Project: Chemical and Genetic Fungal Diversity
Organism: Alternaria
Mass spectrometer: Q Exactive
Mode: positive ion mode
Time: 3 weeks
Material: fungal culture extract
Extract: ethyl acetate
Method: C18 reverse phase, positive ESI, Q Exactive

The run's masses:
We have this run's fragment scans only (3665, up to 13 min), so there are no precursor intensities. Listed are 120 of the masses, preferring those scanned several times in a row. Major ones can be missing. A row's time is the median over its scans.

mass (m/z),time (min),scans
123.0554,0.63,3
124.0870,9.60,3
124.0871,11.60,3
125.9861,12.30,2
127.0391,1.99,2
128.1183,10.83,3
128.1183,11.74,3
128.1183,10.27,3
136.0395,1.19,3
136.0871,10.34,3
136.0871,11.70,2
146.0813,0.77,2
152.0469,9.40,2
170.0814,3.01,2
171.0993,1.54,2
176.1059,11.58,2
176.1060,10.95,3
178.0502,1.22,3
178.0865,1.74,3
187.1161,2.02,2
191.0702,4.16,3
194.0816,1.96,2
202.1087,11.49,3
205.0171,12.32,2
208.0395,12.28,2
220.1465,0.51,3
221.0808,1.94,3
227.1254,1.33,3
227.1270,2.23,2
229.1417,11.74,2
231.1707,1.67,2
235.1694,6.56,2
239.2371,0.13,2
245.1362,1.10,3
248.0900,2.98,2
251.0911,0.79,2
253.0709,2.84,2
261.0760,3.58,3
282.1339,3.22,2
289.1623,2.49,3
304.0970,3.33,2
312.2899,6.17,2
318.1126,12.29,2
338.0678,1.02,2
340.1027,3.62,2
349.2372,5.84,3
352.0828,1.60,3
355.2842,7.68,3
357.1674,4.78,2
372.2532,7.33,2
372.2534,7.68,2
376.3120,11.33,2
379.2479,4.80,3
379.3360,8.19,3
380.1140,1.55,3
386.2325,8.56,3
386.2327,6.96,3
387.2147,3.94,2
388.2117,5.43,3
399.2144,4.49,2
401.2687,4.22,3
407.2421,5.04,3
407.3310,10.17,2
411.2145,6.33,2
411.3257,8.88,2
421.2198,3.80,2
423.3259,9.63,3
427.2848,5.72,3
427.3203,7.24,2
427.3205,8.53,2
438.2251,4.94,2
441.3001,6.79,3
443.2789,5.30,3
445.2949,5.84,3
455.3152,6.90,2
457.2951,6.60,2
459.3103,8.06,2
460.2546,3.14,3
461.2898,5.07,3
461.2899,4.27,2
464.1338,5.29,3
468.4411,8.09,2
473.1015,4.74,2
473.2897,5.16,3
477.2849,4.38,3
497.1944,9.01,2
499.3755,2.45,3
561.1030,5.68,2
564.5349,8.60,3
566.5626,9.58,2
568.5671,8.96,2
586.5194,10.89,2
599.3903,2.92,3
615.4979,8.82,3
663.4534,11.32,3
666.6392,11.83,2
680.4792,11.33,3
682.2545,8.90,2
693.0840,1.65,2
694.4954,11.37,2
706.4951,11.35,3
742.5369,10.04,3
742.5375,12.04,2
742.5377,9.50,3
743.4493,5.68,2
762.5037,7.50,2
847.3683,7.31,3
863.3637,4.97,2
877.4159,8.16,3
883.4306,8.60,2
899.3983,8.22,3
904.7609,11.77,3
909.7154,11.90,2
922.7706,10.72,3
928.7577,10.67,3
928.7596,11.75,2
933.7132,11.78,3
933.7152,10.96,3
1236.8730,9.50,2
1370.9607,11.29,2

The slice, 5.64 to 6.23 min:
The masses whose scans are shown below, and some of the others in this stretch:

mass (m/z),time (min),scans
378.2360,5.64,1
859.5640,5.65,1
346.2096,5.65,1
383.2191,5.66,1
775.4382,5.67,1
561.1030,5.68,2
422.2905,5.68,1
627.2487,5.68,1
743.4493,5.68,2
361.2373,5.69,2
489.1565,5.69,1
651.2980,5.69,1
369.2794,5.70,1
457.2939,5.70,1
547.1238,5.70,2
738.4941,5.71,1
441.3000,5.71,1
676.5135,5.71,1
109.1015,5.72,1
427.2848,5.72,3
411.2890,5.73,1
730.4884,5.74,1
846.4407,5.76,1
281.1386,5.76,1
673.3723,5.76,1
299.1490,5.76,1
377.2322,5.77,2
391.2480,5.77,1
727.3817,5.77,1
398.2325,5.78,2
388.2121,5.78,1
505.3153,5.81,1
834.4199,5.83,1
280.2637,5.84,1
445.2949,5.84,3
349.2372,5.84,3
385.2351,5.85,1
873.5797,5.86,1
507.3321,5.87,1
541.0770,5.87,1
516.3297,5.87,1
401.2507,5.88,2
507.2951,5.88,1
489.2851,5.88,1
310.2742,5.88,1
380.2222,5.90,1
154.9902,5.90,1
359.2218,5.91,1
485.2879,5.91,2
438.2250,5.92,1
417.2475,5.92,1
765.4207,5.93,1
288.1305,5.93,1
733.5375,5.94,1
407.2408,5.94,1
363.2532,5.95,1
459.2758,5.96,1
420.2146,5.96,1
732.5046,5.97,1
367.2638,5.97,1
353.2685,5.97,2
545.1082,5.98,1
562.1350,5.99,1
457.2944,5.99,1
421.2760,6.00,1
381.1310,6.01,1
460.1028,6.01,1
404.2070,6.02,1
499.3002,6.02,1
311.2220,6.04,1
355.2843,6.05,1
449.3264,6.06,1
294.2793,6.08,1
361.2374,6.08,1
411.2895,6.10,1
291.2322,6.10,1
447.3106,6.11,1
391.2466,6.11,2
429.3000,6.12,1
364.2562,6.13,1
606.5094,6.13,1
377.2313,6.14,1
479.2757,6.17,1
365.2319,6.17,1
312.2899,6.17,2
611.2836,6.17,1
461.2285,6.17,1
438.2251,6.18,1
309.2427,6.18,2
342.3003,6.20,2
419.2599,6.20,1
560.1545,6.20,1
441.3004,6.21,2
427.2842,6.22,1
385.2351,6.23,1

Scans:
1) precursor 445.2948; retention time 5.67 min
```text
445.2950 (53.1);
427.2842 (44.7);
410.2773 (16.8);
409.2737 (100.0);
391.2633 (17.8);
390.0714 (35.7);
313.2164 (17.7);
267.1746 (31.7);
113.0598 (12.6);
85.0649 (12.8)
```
Likely formula C27H40O5 ([M+H]+, ion C27H41O5+).
Fragment ions:
85.0649: C5H9O+
113.0598: C6H9O2+
267.1746: C19H23O+ (loss of C8H18O4)
313.2164: C21H29O2+ (loss of C6H12O3)
391.2633: C27H35O2+ (loss of 3 H2O)
409.2737: C27H37O3+ (loss of 2 H2O)
427.2842: C27H39O4+ (loss of H2O)
445.2950: C27H41O5+ (precursor)

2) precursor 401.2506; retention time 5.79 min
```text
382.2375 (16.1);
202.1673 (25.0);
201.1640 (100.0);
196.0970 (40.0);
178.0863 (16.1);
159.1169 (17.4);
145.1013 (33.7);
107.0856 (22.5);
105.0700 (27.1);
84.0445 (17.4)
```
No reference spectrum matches. No confident formula. Small ions: 159.1169 C12H15+, 145.1013 C11H13+, 107.0856 C8H11+, 105.0700 C8H9+, 84.0445 C4H6NO+.

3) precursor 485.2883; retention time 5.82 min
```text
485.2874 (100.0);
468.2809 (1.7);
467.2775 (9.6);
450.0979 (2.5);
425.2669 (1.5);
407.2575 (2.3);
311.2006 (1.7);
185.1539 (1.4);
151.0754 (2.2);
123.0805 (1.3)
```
Likely formula C27H42O6 ([M+Na]+, ion C27H42NaO6+).
Fragment ions:
123.0805: C8H11O+
151.0754: C9H11O2+
185.1539: C11H21O2+
311.2006: C21H27O2+
407.2575: C27H35O3+
425.2669: C25H38NaO4+ (loss of C2H4O2)
467.2775: C27H40NaO5+ (loss of H2O)
485.2874: C27H42NaO6+ (precursor)

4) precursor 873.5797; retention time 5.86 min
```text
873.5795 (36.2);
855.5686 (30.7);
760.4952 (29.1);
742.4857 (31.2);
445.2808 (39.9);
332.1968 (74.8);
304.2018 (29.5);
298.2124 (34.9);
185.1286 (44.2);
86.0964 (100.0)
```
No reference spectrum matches. No confident formula. Neutral losses: H2O to 855.5686. Small ions: 86.0964 C5H12N+.

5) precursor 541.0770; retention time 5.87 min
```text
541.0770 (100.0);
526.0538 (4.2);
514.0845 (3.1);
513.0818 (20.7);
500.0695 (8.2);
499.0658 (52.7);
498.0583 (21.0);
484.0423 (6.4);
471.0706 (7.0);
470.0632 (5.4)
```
Likely formula C29H16O11 ([M+H]+, ion C29H17O11+).
Fragment ions:
470.0632: C26H14O9+•
471.0706: C26H15O9+ (loss of C3H2O2)
498.0583: C27H14O10+•
499.0658: C27H15O10+ (loss of C2H2O)
513.0818: C28H17O10+ (loss of CO)
541.0770: C29H17O11+ (precursor)

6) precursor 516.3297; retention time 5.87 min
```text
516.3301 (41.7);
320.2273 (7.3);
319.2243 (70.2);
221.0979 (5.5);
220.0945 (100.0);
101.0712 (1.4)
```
Likely formula C28H47NO6 ([M+Na]+, ion C28H47NNaO6+).
Fragment ions:
220.0945: C10H15NNaO3+
319.2243: C18H32NaO3+ (loss of C10H15NO3)
516.3301: C28H47NNaO6+ (precursor)

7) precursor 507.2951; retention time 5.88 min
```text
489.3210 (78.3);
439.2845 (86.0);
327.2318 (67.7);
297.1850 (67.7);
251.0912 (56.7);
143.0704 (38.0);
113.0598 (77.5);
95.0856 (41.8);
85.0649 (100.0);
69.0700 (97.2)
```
Best ion formula, uncertain: C28H43O8+.
Fragment ions:
69.0700: C5H9+
85.0649: C5H9O+
95.0856: C7H11+
113.0598: C6H9O2+
143.0704: C7H11O3+
251.0912: C13H15O5+
297.1850: C20H25O2+
327.2318: C22H31O2+ (loss of C6H12O6)

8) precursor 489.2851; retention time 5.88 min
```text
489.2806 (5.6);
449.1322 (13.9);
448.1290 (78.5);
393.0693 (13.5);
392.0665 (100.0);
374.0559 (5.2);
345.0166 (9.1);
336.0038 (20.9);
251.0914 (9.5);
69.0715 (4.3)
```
Composition C28H41O7+; not identified further. This scan alone may not settle the call. Some main peaks are unassigned, so the spectrum may be mixed.

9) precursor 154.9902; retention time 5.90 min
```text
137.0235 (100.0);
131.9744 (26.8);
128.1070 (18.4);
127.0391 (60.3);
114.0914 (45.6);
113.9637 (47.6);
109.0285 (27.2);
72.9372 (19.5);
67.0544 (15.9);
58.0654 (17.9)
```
Likely iron adduct ion: FeC4H7N2O+. This scan alone may not settle the call.

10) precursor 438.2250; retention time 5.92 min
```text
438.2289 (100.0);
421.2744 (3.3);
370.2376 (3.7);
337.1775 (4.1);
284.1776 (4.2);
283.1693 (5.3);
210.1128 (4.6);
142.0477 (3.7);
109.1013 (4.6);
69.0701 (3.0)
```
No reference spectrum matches. Ranked ion formulas (unconfirmed): C24H33NNaO5+, score 0.10. Small ions: 109.1013 C8H13+, 69.0701 C5H9+.

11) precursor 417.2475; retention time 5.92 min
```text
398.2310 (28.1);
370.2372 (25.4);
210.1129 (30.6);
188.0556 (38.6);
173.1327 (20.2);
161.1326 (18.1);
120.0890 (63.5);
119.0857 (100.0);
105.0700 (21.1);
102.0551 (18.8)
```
Best ion formula, uncertain: C24H34NO5+. What was isolated is the M+1 isotope of that ion.

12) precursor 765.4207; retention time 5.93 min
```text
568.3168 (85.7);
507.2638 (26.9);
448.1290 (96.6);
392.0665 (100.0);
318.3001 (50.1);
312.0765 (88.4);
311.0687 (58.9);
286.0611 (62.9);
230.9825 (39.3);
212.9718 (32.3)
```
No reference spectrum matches. No confident formula.

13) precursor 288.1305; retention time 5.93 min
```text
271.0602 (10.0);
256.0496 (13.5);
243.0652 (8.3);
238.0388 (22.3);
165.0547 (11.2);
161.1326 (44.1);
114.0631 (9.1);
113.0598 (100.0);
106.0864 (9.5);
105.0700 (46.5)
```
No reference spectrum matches. No confident formula. Small ions: 113.0598 C6H9O2+, 106.0864 C4H12NO2+, 105.0700 C8H9+.

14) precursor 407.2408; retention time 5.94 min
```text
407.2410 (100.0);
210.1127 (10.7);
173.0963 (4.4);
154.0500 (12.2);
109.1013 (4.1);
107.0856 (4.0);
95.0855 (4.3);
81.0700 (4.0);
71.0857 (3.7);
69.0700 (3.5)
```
Likely formula C21H36O6 ([M+Na]+, ion C21H36NaO6+). This scan alone may not settle the call.
Fragment ions:
69.0700: C5H9+
71.0857: C5H11+
81.0700: C6H9+
95.0855: C7H11+
107.0856: C8H11+
109.1013: C8H13+
173.0963: C12H13O+
407.2410: C21H36NaO6+ (precursor)

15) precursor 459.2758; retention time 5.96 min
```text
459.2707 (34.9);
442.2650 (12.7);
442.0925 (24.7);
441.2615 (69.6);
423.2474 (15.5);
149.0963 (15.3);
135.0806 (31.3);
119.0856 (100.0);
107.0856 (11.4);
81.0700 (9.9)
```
Best ion formula, uncertain: C27H39O6+. This scan alone may not settle the call.
Fragment ions:
81.0700: C6H9+
107.0856: C8H11+
119.0856: C9H11+
135.0806: C9H11O+
149.0963: C10H13O+
459.2707: C27H39O6+ (precursor)

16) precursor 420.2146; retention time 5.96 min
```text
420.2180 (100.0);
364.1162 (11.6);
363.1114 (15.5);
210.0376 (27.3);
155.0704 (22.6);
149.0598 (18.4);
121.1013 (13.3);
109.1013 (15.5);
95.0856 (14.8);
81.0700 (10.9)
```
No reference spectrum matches. No confident formula. Small ions: 155.0704 C8H11O3+, 109.1013 C8H13+, 95.0856 C7H11+, 81.0700 C6H9+.

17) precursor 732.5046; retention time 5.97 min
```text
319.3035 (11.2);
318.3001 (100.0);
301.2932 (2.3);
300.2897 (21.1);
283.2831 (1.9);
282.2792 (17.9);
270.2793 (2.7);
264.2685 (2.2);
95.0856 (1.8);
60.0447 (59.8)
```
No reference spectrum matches. Ranked ion formulas (unconfirmed): C42H70NO9+, score 0.75. Top candidate: [M+H]+ of C42H69NO9. Under C42H70NO9+: fragment formulas: 318.3001 C18H40NO3+, 300.2897 C18H38NO2+, 282.2792 C18H36NO+, 60.0447 C2H6NO+.

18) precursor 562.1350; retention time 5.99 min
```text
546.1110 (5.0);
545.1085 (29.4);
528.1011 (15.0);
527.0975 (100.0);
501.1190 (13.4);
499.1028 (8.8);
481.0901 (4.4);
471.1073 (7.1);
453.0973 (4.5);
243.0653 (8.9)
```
Likely formula C29H20O11 ([M+NH4]+, ion C29H24NO11+).
Fragment ions:
243.0653: C14H11O4+
453.0973: C27H17O7+ (loss of C2H7NO4)
471.1073: C27H19O8+ (loss of C2H5NO3)
499.1028: C28H19O9+ (loss of CH5NO2)
501.1190: C28H21O9+ (loss of CH3NO2)
527.0975: C29H19O10+ (loss of H2O + NH3)
545.1085: C29H21O11+ (loss of NH3)

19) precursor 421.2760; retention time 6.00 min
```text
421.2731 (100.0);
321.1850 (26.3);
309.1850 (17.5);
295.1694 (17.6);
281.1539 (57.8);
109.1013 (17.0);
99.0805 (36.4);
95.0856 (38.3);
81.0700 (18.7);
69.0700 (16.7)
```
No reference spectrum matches. No confident formula. Small ions: 109.1013 C8H13+, 99.0805 C6H11O+, 95.0856 C7H11+, 81.0700 C6H9+, 69.0700 C5H9+.

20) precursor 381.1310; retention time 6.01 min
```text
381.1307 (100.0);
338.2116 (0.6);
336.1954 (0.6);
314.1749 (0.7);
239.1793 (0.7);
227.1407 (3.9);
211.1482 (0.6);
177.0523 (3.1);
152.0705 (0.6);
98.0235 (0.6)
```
Likely formula C20H22O6 ([M+Na]+, ion C20H22NaO6+).

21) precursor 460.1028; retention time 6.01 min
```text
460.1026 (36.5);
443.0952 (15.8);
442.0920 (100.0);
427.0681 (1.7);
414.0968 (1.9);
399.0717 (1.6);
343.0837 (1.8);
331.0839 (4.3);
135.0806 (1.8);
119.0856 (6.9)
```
Best ion formula, uncertain: C25H18NO8+.
Fragment ions:
442.0920: C25H16NO7+ (loss of H2O)
460.1026: C25H18NO8+ (precursor)

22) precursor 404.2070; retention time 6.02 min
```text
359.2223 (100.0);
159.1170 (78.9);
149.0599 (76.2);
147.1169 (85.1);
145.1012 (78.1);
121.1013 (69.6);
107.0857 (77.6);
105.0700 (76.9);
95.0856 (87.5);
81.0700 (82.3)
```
Composition C22H30NO6+; not identified further.
Fragment ions:
81.0700: C6H9+
95.0856: C7H11+
105.0700: C8H9+
107.0857: C8H11+
145.1012: C11H13+
147.1169: C11H15+
149.0599: C9H9O2+
159.1170: C12H15+

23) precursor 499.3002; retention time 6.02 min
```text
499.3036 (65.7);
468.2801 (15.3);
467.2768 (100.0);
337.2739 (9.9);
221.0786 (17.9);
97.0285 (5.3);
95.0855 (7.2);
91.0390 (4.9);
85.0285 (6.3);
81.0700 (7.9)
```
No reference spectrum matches. No confident formula. Small ions: 97.0285 C5H5O2+, 95.0855 C7H11+, 85.0285 C4H5O2+, 81.0700 C6H9+.

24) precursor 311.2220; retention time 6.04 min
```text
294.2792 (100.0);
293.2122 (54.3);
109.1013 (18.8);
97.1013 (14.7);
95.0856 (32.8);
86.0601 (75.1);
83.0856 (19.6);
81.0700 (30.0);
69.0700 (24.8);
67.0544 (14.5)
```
Composition C18H31O4+; not identified further.
Fragment ions:
67.0544: C5H7+
69.0700: C5H9+
81.0700: C6H9+
83.0856: C6H11+
95.0856: C7H11+
97.1013: C7H13+
109.1013: C8H13+
293.2122: C18H29O3+ (loss of H2O)

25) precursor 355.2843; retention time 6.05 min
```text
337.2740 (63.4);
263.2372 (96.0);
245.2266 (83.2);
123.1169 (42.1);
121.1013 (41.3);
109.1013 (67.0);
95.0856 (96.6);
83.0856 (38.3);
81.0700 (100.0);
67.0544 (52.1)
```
Likely formula C21H38O4 ([M+H]+, ion C21H39O4+).
Fragment ions:
67.0544: C5H7+
81.0700: C6H9+
83.0856: C6H11+
95.0856: C7H11+
109.1013: C8H13+
123.1169: C9H15+
245.2266: C18H29+
263.2372: C18H31O+ (loss of C3H8O3)
337.2740: C21H37O3+ (loss of H2O)

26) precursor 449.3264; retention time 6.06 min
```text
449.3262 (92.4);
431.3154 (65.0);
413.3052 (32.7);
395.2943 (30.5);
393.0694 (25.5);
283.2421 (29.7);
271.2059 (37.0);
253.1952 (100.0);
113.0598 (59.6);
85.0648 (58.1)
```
Best ion formula, uncertain: C27H45O5+.
Fragment ions:
85.0648: C5H9O+
113.0598: C6H9O2+
271.2059: C19H27O+ (loss of C8H18O4)
283.2421: C21H31+ (loss of C6H14O5)
395.2943: C27H39O2+ (loss of 3 H2O)
413.3052: C27H41O3+ (loss of 2 H2O)
431.3154: C27H43O4+ (loss of H2O)
449.3262: C27H45O5+ (precursor)

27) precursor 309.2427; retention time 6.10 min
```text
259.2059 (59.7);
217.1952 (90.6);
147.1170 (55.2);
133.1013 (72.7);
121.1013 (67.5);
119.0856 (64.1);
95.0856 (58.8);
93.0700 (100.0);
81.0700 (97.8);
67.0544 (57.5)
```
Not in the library, but it fragments like Oxandrolone (CC12COC(=O)CC1CCC1C2CCC2(C)C1CCC2(C)O) offset by +2.0157 = +H2. So [M+H]+ of C19H32O3. The link is tentative.
Fragment ions:
67.0544: C5H7+
81.0700: C6H9+
93.0700: C7H9+
95.0856: C7H11+
119.0856: C9H11+ (loss of C10H22O3)
133.1013: C10H13+ (loss of C9H20O3)
147.1170: C11H15+ (loss of C8H18O3)

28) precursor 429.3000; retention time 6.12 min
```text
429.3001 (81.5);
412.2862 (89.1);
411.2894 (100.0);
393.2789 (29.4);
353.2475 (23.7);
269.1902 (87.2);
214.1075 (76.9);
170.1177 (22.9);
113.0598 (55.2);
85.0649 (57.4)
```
Likely formula C27H40O4 ([M+H]+, ion C27H41O4+). Class: Steroids and steroid derivatives.
Fragment ions:
85.0649: C5H9O+
113.0598: C6H9O2+
269.1902: C19H25O+ (loss of C8H16O3)
353.2475: C24H33O2+ (loss of C3H8O2)
393.2789: C27H37O2+ (loss of 2 H2O)
411.2894: C27H39O3+ (loss of H2O)
429.3001: C27H41O4+ (precursor)

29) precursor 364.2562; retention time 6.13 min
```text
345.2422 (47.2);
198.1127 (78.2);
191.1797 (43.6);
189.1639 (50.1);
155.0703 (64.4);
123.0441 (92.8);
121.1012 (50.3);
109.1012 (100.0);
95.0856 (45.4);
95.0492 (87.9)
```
Best ion formula, uncertain: C22H35O4+. What was isolated is the M+1 isotope of that ion.

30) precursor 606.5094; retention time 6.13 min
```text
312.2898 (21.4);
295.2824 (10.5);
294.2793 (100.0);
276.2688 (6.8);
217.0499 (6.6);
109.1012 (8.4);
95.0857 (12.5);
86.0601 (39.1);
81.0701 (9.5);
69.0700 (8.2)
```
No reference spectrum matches. Ranked ion formulas (unconfirmed): C37H68NO5+, score 0.82. Under C37H68NO5+: assigned ions: 312.2898 C19H38NO2+, 294.2793 C19H36NO+, 276.2688 C19H34N+, 109.1012 C8H13+, 95.0857 C7H11+, 81.0701 C6H9+, 69.0700 C5H9+.

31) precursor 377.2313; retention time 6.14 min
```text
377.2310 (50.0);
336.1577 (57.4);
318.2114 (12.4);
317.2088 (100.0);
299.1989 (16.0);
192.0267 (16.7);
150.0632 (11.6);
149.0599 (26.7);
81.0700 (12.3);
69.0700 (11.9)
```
Best ion formula, uncertain: C22H33O5+.

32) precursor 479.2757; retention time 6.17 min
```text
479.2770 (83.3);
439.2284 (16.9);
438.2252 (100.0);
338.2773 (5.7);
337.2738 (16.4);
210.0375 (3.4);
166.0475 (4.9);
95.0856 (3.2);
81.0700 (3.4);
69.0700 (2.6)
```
Best ion formula, uncertain: C28H40NaO5+. Another ion of the same compound would help confirm this. Some main peaks are unassigned, so the spectrum may be mixed.

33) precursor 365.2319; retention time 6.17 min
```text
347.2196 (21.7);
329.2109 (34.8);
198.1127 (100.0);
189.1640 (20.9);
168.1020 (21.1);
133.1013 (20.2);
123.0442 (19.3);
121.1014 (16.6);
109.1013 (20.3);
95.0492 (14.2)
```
Likely formula C21H32O5 ([M+H]+, ion C21H33O5+).
Fragment ions:
95.0492: C6H7O+
109.1013: C8H13+
123.0442: C7H7O2+
133.1013: C10H13+
189.1640: C14H21+ (loss of C7H12O5)
329.2109: C21H29O3+ (loss of 2 H2O)

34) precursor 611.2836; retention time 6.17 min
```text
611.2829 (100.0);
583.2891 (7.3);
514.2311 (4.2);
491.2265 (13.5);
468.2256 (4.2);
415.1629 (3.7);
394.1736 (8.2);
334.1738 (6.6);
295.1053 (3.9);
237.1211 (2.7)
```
Best ion formula, uncertain: C33H40N4NaO6+.
Fragment ions:
237.1211: C10H18N2NaO3+
295.1053: C15H16N2NaO3+
334.1738: C15H25N3NaO4+
394.1736: C20H25N3NaO4+
468.2256: C27H31N3NaO3+ (loss of C6H9NO3)
491.2265: C25H32N4NaO5+ (loss of C8H8O)
514.2311: C28H33N3NaO5+ (loss of C5H7NO)
583.2891: C32H40N4NaO5+ (loss of CO)
611.2829: C33H40N4NaO6+ (precursor)
Chance of each structure for C33H40N4O6 [M+Na]+:
13% CC(C)C1NC(=O)C2CCCN2C(=O)C(Cc2ccccc2)NC(=O)C(Cc2ccccc2)OC(=O)C2CCCN2C1=O (in silico)
87% none of these

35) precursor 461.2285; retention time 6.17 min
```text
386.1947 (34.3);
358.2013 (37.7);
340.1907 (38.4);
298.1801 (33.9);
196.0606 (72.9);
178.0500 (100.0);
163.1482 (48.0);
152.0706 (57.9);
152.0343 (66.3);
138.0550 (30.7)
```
Best ion formula, uncertain: C24H33N2O7+.
Fragment ions:
138.0550: C7H8NO2+
152.0343: C7H6NO3+
152.0706: C8H10NO2+
163.1482: C12H19+
178.0500: C9H8NO3+
196.0606: C9H10NO4+
298.1801: C19H24NO2+ (loss of C5H9NO5)
340.1907: C21H26NO3+ (loss of C3H7NO4)
358.2013: C21H28NO4+ (loss of C3H5NO3)

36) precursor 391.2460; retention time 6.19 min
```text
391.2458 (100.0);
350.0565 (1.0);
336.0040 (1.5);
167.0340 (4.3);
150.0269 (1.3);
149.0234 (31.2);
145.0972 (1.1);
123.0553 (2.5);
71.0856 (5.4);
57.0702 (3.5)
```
Likely formula C21H36O5 ([M+Na]+, ion C21H36NaO5+). This scan alone may not settle the call.
Fragment ions:
57.0702: C4H9+
71.0856: C5H11+
149.0234: C8H5O3+
167.0340: C8H7O4+
391.2458: C21H36NaO5+ (precursor)

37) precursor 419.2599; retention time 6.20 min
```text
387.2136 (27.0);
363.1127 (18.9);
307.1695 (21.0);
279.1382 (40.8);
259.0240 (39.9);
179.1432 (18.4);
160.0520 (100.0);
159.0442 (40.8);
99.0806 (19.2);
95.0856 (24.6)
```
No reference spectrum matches. No confident formula. Small ions: 99.0806 C6H11O+, 95.0856 C7H11+.

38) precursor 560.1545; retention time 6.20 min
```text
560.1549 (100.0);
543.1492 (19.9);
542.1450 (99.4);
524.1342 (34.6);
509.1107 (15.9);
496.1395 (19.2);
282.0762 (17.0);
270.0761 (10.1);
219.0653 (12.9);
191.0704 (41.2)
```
[M+H]+ of C30H25NO10; a weak lead is COc1cc(O)c2c(c1)C1=CC3=Nc4cc(C)c(-c5cc(OC)cc(O)c5C(=O)O)cc4OC3(O)CC1(C)OC2=O or something close to it. Class: Benzoxazines.
Fragment ions:
191.0704: C11H11O3+
219.0653: C12H11O4+
270.0761: C15H12NO4+
282.0762: C16H12NO4+
496.1395: C29H22NO7+ (loss of CH2O2 + H2O)
509.1107: C29H19NO8+•
524.1342: C30H22NO8+ (loss of 2 H2O)
542.1450: C30H24NO9+ (loss of H2O)
560.1549: C30H26NO10+ (precursor)
Chance of each structure for C30H25NO10 [M+H]+:
41% COc1cc(O)c2c(c1)C1=CC3=Nc4cc(C)c(-c5cc(OC)cc(O)c5C(=O)O)cc4OC3(O)CC1(C)OC2=O
59% none of these

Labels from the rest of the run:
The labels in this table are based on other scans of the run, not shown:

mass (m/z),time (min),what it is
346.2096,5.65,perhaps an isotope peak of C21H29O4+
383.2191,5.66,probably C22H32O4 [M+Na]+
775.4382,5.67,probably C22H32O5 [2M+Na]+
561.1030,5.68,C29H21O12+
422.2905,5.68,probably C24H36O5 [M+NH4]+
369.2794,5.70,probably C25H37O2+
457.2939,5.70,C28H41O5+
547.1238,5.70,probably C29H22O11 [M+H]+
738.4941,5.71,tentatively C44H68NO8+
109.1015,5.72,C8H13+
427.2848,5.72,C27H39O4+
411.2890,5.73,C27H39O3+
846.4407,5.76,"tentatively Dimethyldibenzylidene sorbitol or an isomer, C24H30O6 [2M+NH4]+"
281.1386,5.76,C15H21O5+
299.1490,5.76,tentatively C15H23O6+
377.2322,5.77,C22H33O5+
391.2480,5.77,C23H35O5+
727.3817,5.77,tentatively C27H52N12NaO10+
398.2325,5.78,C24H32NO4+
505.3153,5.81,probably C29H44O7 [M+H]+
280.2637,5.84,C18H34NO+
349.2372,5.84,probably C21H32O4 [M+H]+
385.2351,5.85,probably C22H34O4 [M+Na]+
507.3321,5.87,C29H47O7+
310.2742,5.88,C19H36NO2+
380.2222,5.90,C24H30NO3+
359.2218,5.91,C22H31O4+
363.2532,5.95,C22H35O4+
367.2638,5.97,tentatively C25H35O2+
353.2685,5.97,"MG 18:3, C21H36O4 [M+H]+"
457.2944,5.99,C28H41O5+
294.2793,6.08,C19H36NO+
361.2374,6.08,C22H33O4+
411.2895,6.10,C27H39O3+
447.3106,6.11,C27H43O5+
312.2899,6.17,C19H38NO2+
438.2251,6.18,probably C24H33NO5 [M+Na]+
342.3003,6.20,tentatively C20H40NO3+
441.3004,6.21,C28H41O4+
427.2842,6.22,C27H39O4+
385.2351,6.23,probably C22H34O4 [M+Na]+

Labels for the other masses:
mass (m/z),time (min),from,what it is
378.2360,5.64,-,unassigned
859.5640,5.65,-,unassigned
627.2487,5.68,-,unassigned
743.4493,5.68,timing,probably [2M+Na]+ of the molecule that gives 383.2191 (C22H32O4)
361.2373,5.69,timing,probably [M+H]+ of the molecule that gives 383.2191 (C22H32O4)
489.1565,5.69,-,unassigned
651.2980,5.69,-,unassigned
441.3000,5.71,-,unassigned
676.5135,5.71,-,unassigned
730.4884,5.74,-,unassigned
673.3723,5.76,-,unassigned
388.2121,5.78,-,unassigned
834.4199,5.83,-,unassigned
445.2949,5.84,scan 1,probably C27H40O5 [M+H]+
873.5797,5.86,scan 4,unassigned
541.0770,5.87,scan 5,probably C29H16O11 [M+H]+
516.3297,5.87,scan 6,probably C28H47NO6 [M+Na]+
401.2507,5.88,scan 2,unassigned
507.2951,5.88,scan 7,tentatively C28H43O8+
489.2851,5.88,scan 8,probably C28H41O7+ (the spectrum may be mixed)
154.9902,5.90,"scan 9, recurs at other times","probably an iron adduct ion (perhaps background, or a peak's tail)"
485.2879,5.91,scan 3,probably C27H42O6 [M+Na]+
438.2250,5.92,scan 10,unassigned
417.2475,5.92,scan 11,perhaps an isotope peak of C24H34NO5+
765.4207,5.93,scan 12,unassigned
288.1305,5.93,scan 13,unassigned
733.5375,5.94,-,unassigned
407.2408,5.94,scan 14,probably C21H36O6 [M+Na]+
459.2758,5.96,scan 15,tentatively C27H39O6+
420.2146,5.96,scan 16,unassigned
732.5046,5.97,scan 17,unassigned
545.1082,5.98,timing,probably [M+H]+ of the molecule that gives 562.1350 (C29H20O11)
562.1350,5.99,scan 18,probably C29H20O11 [M+NH4]+
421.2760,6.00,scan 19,unassigned
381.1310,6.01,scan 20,probably C20H22O6 [M+Na]+
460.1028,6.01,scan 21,tentatively C25H18NO8+
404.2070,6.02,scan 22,C22H30NO6+
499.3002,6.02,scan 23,unassigned
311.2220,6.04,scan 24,C18H31O4+
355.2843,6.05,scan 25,probably C21H38O4 [M+H]+
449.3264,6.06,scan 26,tentatively C27H45O5+
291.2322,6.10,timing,probably [M+H-H2O]+ of the molecule that gives 309.2427 (C19H32O3)
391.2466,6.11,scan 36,probably C21H36O5 [M+Na]+
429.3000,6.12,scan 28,probably C27H40O4 [M+H]+
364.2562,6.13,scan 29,perhaps an isotope peak of C22H35O4+
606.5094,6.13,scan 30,unassigned
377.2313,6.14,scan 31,tentatively C22H33O5+
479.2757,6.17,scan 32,tentatively C28H40NaO5+ (the spectrum may be mixed)
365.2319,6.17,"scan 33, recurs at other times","probably C21H32O5 [M+H]+ (perhaps background, or a peak's tail)"
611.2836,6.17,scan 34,tentatively C33H40N4NaO6+
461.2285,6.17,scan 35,tentatively C24H33N2O7+
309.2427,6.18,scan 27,probably C19H32O3 [M+H]+
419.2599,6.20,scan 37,unassigned
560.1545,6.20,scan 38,"tentatively COc1cc(O)c2c(c1)C1=CC3=Nc4cc(C)c(-c5cc(OC)cc(O)c5C(=O)O)cc4OC3(O)CC1(C)OC2=O or an isomer, C30H25NO10 [M+H]+"

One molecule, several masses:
- At 5.66 min, 3 masses probably come from one molecule, C22H32O4: 383.2191 [M+Na]+, 361.2373 [M+H]+ and 743.4493 [2M+Na]+.
- At 5.99 min, 2 masses probably come from one molecule, C29H20O11: 562.1350 [M+NH4]+ and 545.1082 [M+H]+.
- At 6.18 min, 2 masses probably come from one molecule, C19H32O3: 309.2427 [M+H]+ and 291.2322 [M+H-H2O]+.